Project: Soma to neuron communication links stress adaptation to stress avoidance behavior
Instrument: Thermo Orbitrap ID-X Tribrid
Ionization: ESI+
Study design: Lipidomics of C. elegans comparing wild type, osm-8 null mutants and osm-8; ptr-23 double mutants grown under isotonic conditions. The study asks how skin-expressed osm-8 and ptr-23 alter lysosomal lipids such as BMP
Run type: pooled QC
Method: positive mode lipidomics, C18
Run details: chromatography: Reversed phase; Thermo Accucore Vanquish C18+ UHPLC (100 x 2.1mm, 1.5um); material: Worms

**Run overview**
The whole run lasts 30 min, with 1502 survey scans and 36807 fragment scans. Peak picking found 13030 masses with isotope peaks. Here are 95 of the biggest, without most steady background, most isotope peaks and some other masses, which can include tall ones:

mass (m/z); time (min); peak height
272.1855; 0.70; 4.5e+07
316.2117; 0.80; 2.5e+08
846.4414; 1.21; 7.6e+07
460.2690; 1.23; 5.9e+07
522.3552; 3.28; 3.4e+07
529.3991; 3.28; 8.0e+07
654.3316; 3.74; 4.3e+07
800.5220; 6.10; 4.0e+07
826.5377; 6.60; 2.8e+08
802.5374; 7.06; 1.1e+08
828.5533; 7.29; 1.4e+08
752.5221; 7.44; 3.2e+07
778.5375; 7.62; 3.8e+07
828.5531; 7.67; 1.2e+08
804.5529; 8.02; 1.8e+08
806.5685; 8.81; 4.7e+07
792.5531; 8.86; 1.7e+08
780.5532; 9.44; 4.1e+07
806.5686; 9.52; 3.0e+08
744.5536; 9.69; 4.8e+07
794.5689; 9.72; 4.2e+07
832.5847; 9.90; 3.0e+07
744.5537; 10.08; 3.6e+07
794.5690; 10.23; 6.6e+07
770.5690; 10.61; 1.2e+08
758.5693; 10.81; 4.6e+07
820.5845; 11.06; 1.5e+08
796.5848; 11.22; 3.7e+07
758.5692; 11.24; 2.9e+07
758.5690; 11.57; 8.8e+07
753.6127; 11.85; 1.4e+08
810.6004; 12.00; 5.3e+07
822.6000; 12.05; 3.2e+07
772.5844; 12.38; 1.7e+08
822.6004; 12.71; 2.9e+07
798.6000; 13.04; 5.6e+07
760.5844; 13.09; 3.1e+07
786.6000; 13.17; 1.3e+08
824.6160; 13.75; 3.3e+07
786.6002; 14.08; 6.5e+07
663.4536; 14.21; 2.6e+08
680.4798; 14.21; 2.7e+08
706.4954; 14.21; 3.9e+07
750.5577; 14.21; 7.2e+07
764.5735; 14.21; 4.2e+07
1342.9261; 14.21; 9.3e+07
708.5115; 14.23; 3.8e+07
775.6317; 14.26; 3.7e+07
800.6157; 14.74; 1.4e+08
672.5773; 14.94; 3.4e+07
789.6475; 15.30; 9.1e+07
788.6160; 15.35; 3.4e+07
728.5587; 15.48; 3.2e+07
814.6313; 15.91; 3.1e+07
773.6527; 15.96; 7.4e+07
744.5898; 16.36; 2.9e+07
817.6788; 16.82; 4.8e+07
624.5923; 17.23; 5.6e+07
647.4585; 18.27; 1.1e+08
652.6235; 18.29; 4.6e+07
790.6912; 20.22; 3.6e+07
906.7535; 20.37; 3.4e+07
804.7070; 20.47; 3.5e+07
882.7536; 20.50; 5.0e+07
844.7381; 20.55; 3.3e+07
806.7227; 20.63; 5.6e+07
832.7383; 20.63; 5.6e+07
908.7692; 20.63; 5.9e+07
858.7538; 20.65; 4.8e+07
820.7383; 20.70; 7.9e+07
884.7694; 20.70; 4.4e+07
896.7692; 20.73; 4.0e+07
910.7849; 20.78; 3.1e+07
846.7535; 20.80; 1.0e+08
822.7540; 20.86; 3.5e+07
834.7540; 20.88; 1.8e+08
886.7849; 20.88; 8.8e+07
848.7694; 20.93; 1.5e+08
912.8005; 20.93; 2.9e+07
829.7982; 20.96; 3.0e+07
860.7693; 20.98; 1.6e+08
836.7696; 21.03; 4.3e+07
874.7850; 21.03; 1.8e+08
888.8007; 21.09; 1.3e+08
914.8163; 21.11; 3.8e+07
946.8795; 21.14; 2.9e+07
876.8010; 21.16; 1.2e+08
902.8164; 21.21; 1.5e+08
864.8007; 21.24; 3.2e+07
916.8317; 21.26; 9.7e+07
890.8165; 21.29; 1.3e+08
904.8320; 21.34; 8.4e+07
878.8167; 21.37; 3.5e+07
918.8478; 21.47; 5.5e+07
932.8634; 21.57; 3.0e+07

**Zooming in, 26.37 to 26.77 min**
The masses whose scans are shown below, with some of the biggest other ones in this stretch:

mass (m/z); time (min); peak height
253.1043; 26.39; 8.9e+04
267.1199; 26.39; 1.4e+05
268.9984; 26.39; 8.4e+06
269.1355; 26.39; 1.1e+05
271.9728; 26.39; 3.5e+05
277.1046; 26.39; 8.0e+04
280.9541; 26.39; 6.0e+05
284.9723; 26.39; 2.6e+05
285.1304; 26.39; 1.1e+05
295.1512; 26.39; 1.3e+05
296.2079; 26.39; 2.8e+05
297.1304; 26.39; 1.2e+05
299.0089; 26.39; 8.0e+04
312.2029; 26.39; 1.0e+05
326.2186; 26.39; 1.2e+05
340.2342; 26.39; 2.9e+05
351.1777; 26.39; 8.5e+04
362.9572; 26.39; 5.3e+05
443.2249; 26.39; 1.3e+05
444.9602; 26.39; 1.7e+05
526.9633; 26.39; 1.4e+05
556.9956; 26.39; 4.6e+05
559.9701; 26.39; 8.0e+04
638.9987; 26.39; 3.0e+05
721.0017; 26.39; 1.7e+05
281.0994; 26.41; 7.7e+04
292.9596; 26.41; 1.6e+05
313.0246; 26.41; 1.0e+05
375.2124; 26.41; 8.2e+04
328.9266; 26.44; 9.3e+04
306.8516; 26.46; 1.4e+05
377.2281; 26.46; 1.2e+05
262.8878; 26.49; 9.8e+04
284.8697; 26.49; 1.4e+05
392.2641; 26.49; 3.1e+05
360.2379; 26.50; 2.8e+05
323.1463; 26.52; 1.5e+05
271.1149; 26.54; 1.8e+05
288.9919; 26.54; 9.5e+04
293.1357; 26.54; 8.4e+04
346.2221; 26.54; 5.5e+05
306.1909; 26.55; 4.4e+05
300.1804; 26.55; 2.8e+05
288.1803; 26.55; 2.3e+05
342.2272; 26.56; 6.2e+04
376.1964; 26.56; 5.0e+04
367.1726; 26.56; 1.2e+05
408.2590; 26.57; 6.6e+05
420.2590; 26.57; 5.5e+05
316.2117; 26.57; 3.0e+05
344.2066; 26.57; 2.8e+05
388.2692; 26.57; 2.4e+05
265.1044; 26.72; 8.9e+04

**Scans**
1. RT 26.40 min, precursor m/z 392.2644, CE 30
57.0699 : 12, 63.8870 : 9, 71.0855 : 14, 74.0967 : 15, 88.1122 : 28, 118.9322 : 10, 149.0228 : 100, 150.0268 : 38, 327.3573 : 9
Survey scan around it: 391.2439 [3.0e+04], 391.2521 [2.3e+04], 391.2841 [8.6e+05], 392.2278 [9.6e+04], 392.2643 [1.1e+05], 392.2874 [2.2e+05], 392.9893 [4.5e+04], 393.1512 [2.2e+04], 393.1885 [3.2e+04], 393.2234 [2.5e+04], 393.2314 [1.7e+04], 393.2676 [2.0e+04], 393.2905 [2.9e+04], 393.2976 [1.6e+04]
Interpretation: Ion formula probably C19H38NO7+. This spectrum alone may not be enough to confirm it. The spectrum may be mixed.
Fragment ions:
- 57.0699: C4H9+
- 71.0855: C5H11+
- 149.0228: C8H5O3+

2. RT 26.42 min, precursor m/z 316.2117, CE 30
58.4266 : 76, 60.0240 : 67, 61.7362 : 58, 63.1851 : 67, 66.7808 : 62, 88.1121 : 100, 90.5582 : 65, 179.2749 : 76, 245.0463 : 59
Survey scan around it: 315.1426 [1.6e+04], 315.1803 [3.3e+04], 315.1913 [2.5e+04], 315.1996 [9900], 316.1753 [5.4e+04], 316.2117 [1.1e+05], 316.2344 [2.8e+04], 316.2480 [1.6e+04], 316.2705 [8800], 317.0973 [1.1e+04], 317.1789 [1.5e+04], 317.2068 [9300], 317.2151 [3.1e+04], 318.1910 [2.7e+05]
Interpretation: Ion formula C16H30NO5+; adduct and structure open. A better scan would help confirm this. Much of the strong signal is not assigned to this ion.

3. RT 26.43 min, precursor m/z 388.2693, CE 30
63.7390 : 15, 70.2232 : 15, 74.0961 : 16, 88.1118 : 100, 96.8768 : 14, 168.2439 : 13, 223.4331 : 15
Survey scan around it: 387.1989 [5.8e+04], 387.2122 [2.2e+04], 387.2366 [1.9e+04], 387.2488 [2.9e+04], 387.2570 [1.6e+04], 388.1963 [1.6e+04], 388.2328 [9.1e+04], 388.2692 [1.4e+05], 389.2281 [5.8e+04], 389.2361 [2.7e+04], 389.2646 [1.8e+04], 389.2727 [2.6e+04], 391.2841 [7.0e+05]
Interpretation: Ion formula probably C20H38NO6+. Another ion of the same compound would help confirm this.
Fragment ions:
- 74.0961: C4H12N+
- 88.1118: C5H14N+

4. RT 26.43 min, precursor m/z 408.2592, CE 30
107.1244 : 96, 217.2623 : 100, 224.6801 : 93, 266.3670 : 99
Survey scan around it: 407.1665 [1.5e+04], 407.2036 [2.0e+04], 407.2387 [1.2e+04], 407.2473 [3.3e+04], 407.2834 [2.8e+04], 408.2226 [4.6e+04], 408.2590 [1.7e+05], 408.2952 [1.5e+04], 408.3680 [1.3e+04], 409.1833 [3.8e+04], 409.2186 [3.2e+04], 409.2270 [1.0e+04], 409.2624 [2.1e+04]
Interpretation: Ion formula probably C19H38NO8+. A better scan would help confirm this. Much of the strong signal is not assigned to this ion.

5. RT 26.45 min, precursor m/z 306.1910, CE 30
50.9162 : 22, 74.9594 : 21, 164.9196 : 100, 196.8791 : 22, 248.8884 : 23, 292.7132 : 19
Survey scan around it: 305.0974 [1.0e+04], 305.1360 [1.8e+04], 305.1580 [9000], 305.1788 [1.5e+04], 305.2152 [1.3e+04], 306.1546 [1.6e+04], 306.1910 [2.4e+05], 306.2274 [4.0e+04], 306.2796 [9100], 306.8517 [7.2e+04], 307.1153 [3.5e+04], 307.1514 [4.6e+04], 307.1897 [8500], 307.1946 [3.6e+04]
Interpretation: Ion formula probably C14H28NO6+. A better scan would help confirm this. Much of the strong signal is not assigned to this ion.

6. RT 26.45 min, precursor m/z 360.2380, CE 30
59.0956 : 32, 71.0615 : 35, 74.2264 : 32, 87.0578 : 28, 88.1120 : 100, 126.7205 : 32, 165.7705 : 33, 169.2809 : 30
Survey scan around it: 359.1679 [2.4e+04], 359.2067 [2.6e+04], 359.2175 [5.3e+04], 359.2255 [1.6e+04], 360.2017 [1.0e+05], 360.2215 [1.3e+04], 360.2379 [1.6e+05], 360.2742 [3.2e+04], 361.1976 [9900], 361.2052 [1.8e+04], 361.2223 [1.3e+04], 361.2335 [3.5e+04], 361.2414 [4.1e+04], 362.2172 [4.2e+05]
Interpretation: Ion formula probably C18H34NO6+. A better scan would help confirm this. Much of the strong signal is not assigned to this ion.

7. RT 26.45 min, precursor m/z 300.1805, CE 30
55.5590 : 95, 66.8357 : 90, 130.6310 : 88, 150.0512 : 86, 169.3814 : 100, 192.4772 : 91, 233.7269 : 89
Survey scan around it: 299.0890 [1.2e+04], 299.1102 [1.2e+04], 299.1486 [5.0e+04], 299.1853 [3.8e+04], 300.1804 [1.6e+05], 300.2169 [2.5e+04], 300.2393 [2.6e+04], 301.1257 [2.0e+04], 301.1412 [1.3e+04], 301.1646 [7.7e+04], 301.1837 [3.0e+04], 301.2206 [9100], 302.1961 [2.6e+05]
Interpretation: Ion formula probably C15H26NO5+. Another ion of the same compound would help confirm this. Much of the strong signal is not assigned to this ion.

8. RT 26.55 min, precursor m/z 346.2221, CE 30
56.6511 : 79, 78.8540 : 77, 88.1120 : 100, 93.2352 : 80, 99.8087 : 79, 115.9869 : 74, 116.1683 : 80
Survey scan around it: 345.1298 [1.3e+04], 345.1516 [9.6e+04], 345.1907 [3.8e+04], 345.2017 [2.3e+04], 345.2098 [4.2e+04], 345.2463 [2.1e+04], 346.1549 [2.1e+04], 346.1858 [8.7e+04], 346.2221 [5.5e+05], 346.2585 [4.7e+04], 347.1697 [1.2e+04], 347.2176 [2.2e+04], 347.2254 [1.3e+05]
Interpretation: Ion formula probably C17H32NO6+. Another ion of the same compound would help confirm this. Much of the strong signal is not assigned to this ion.

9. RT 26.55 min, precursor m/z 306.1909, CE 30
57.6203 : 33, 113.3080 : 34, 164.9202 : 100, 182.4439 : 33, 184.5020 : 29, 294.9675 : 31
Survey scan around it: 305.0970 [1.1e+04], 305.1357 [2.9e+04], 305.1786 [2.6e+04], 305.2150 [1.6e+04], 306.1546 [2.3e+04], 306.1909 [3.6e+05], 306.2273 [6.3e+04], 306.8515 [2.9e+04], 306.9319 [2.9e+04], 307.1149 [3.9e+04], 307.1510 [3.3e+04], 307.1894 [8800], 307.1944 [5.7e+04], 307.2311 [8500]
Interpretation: Ion formula probably C14H28NO6+. A better scan would help confirm this. Much of the strong signal is not assigned to this ion.

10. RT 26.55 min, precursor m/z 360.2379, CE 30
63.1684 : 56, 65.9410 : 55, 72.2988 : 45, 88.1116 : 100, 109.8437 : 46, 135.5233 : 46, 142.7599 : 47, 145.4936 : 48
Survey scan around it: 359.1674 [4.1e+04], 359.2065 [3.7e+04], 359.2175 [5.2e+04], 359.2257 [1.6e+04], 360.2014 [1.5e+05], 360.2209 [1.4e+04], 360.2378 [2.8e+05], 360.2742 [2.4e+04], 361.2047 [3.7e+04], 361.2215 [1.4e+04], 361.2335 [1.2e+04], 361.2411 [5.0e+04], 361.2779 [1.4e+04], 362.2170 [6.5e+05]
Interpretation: Ion formula probably C18H34NO6+. Much of the strong signal is not assigned to this ion.

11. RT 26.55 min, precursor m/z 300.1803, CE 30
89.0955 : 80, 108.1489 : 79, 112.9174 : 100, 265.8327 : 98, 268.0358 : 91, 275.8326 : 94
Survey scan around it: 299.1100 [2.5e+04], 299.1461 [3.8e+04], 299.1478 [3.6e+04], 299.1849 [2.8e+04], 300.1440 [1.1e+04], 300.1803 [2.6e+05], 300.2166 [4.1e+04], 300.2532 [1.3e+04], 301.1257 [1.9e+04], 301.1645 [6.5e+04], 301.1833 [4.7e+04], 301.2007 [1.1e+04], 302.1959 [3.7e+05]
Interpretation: Ion formula probably C15H26NO5+. Much of the strong signal is not assigned to this ion.

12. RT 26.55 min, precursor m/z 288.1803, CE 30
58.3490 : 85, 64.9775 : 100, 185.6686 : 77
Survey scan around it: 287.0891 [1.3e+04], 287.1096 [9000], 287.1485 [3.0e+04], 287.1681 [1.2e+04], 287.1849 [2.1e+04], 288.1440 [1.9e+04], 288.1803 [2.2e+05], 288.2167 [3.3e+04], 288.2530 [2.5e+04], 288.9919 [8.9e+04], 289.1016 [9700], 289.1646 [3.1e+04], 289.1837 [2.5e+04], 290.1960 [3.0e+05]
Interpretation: Ion formula probably C14H26NO5+. A better scan would help confirm this. Much of the strong signal is not assigned to this ion.

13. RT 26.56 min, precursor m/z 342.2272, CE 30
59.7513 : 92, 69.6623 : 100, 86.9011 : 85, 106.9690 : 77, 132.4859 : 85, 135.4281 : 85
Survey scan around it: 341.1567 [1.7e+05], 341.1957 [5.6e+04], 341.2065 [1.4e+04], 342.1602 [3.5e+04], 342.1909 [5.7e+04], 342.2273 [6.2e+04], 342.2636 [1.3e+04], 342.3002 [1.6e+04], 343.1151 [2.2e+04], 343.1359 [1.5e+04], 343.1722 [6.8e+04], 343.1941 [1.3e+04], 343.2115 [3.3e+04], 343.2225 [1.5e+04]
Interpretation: Ion formula probably C18H32NO5+. A better scan would help confirm this. Much of the strong signal is not assigned to this ion. The spectrum may be mixed.

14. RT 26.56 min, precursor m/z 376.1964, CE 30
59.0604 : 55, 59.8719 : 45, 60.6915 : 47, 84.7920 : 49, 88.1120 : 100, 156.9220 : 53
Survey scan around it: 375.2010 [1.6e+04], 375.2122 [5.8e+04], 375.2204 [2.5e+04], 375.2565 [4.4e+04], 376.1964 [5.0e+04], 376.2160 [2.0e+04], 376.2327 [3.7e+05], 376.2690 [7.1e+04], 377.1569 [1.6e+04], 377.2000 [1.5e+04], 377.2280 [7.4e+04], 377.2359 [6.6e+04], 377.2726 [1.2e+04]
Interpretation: Ion formula probably C17H30NO8+. A better scan would help confirm this. Much of the strong signal is not assigned to this ion. The spectrum may be mixed.

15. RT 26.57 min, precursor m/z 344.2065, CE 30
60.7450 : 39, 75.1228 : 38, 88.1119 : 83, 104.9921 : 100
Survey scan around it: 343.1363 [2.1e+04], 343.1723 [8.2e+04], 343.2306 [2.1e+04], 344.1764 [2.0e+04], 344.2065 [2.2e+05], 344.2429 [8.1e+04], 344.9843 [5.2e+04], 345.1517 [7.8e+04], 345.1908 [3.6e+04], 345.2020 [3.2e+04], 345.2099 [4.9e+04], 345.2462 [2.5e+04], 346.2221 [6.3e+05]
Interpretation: Ion formula probably C17H30NO6+. A better scan would help confirm this. Much of the strong signal is not assigned to this ion.

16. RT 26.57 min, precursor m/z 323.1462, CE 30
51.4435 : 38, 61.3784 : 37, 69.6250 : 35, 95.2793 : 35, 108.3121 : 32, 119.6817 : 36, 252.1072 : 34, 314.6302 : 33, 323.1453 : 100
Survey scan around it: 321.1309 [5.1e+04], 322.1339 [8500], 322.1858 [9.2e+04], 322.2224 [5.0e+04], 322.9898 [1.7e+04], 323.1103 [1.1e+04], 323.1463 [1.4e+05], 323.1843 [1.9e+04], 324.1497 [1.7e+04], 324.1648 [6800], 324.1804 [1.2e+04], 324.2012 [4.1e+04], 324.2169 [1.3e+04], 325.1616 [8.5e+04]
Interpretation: Ion formula C15H24NaO6+; adduct and structure open. Another ion of the same compound would help confirm this. Much of the strong signal is not assigned to this ion.

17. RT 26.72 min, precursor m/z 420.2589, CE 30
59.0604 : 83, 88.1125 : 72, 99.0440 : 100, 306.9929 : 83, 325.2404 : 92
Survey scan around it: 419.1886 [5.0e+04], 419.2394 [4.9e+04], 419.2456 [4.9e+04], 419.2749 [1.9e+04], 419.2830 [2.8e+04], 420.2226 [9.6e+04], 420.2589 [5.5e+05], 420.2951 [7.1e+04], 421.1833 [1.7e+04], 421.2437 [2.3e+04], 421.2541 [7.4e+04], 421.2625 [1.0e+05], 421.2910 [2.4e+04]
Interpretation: Ion formula probably C20H38NO8+. A better scan would help confirm this.

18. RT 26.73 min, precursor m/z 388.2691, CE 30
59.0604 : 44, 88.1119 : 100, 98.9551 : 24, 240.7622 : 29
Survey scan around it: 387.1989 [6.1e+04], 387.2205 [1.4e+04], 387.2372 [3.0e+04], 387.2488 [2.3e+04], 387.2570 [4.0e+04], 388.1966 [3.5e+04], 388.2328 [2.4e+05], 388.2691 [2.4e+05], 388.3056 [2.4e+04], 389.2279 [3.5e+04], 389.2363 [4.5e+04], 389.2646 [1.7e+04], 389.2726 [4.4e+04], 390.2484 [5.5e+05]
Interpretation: Ion formula probably C20H38NO6+. A better scan would help confirm this. The spectrum may be mixed.
Fragment ions:
- 88.1119: C5H14N+

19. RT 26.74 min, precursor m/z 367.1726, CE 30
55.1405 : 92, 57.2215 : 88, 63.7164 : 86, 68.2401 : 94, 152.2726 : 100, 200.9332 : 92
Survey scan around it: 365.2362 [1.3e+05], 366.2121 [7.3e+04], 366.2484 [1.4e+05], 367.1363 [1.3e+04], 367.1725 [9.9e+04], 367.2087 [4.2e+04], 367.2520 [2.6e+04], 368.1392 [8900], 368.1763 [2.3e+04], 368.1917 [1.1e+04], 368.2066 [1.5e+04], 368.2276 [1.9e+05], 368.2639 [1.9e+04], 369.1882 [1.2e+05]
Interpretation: Ion formula C17H28NaO7+; adduct and structure open. Another ion of the same compound would help confirm this. Much of the strong signal is not assigned to this ion.

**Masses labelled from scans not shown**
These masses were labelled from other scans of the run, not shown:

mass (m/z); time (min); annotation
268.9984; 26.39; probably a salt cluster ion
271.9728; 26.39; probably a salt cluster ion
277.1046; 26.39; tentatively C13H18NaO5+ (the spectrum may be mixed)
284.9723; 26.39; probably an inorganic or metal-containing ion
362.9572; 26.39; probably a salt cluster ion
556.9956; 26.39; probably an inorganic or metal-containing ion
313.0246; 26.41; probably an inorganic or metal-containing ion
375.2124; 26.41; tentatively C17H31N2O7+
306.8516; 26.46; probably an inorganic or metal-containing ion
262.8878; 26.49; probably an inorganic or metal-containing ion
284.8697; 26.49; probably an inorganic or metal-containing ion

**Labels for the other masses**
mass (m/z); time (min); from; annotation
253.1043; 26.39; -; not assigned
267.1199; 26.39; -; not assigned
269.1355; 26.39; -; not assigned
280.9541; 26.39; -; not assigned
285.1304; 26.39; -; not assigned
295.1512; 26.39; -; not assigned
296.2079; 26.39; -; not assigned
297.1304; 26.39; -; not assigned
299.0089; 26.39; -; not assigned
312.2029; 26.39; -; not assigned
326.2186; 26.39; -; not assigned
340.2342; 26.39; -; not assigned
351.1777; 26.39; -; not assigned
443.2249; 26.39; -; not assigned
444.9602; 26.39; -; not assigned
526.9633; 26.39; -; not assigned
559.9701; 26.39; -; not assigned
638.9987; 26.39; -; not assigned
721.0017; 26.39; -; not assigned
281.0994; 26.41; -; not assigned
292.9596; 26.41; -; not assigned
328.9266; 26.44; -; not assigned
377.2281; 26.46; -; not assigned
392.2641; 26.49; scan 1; tentatively C19H38NO7+ (the spectrum may be mixed)
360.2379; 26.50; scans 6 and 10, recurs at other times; tentatively C18H34NO6+ (the spectrum may be mixed) (perhaps background, or a peak's tail)
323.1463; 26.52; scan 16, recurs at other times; probably C15H24NaO6+ (the spectrum may be mixed) (perhaps background, or a peak's tail)
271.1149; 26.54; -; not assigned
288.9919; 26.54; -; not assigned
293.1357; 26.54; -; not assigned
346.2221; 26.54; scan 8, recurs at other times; tentatively C17H32NO6+ (the spectrum may be mixed) (perhaps background, or a peak's tail)
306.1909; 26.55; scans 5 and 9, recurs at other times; tentatively C14H28NO6+ (the spectrum may be mixed) (perhaps background, or a peak's tail)
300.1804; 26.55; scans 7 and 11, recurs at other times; tentatively C15H26NO5+ (the spectrum may be mixed) (perhaps background, or a peak's tail)
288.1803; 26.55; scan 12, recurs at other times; tentatively C14H26NO5+ (the spectrum may be mixed) (perhaps background, or a peak's tail)
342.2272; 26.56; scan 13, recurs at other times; tentatively C18H32NO5+ (the spectrum may be mixed) (perhaps background, or a peak's tail)
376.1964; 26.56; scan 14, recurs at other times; tentatively C17H30NO8+ (the spectrum may be mixed) (perhaps background, or a peak's tail)
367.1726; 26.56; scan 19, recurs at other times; probably C17H28NaO7+ (the spectrum may be mixed) (perhaps background, or a peak's tail)
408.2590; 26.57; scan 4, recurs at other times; tentatively C19H38NO8+ (the spectrum may be mixed) (perhaps background, or a peak's tail)
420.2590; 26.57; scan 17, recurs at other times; tentatively C20H38NO8+ (perhaps background, or a peak's tail)
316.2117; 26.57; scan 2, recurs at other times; probably C16H30NO5+ (the spectrum may be mixed) (perhaps background, or a peak's tail)
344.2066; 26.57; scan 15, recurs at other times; tentatively C17H30NO6+ (the spectrum may be mixed) (perhaps background, or a peak's tail)
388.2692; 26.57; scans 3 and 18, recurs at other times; tentatively C20H38NO6+ (perhaps background, or a peak's tail)
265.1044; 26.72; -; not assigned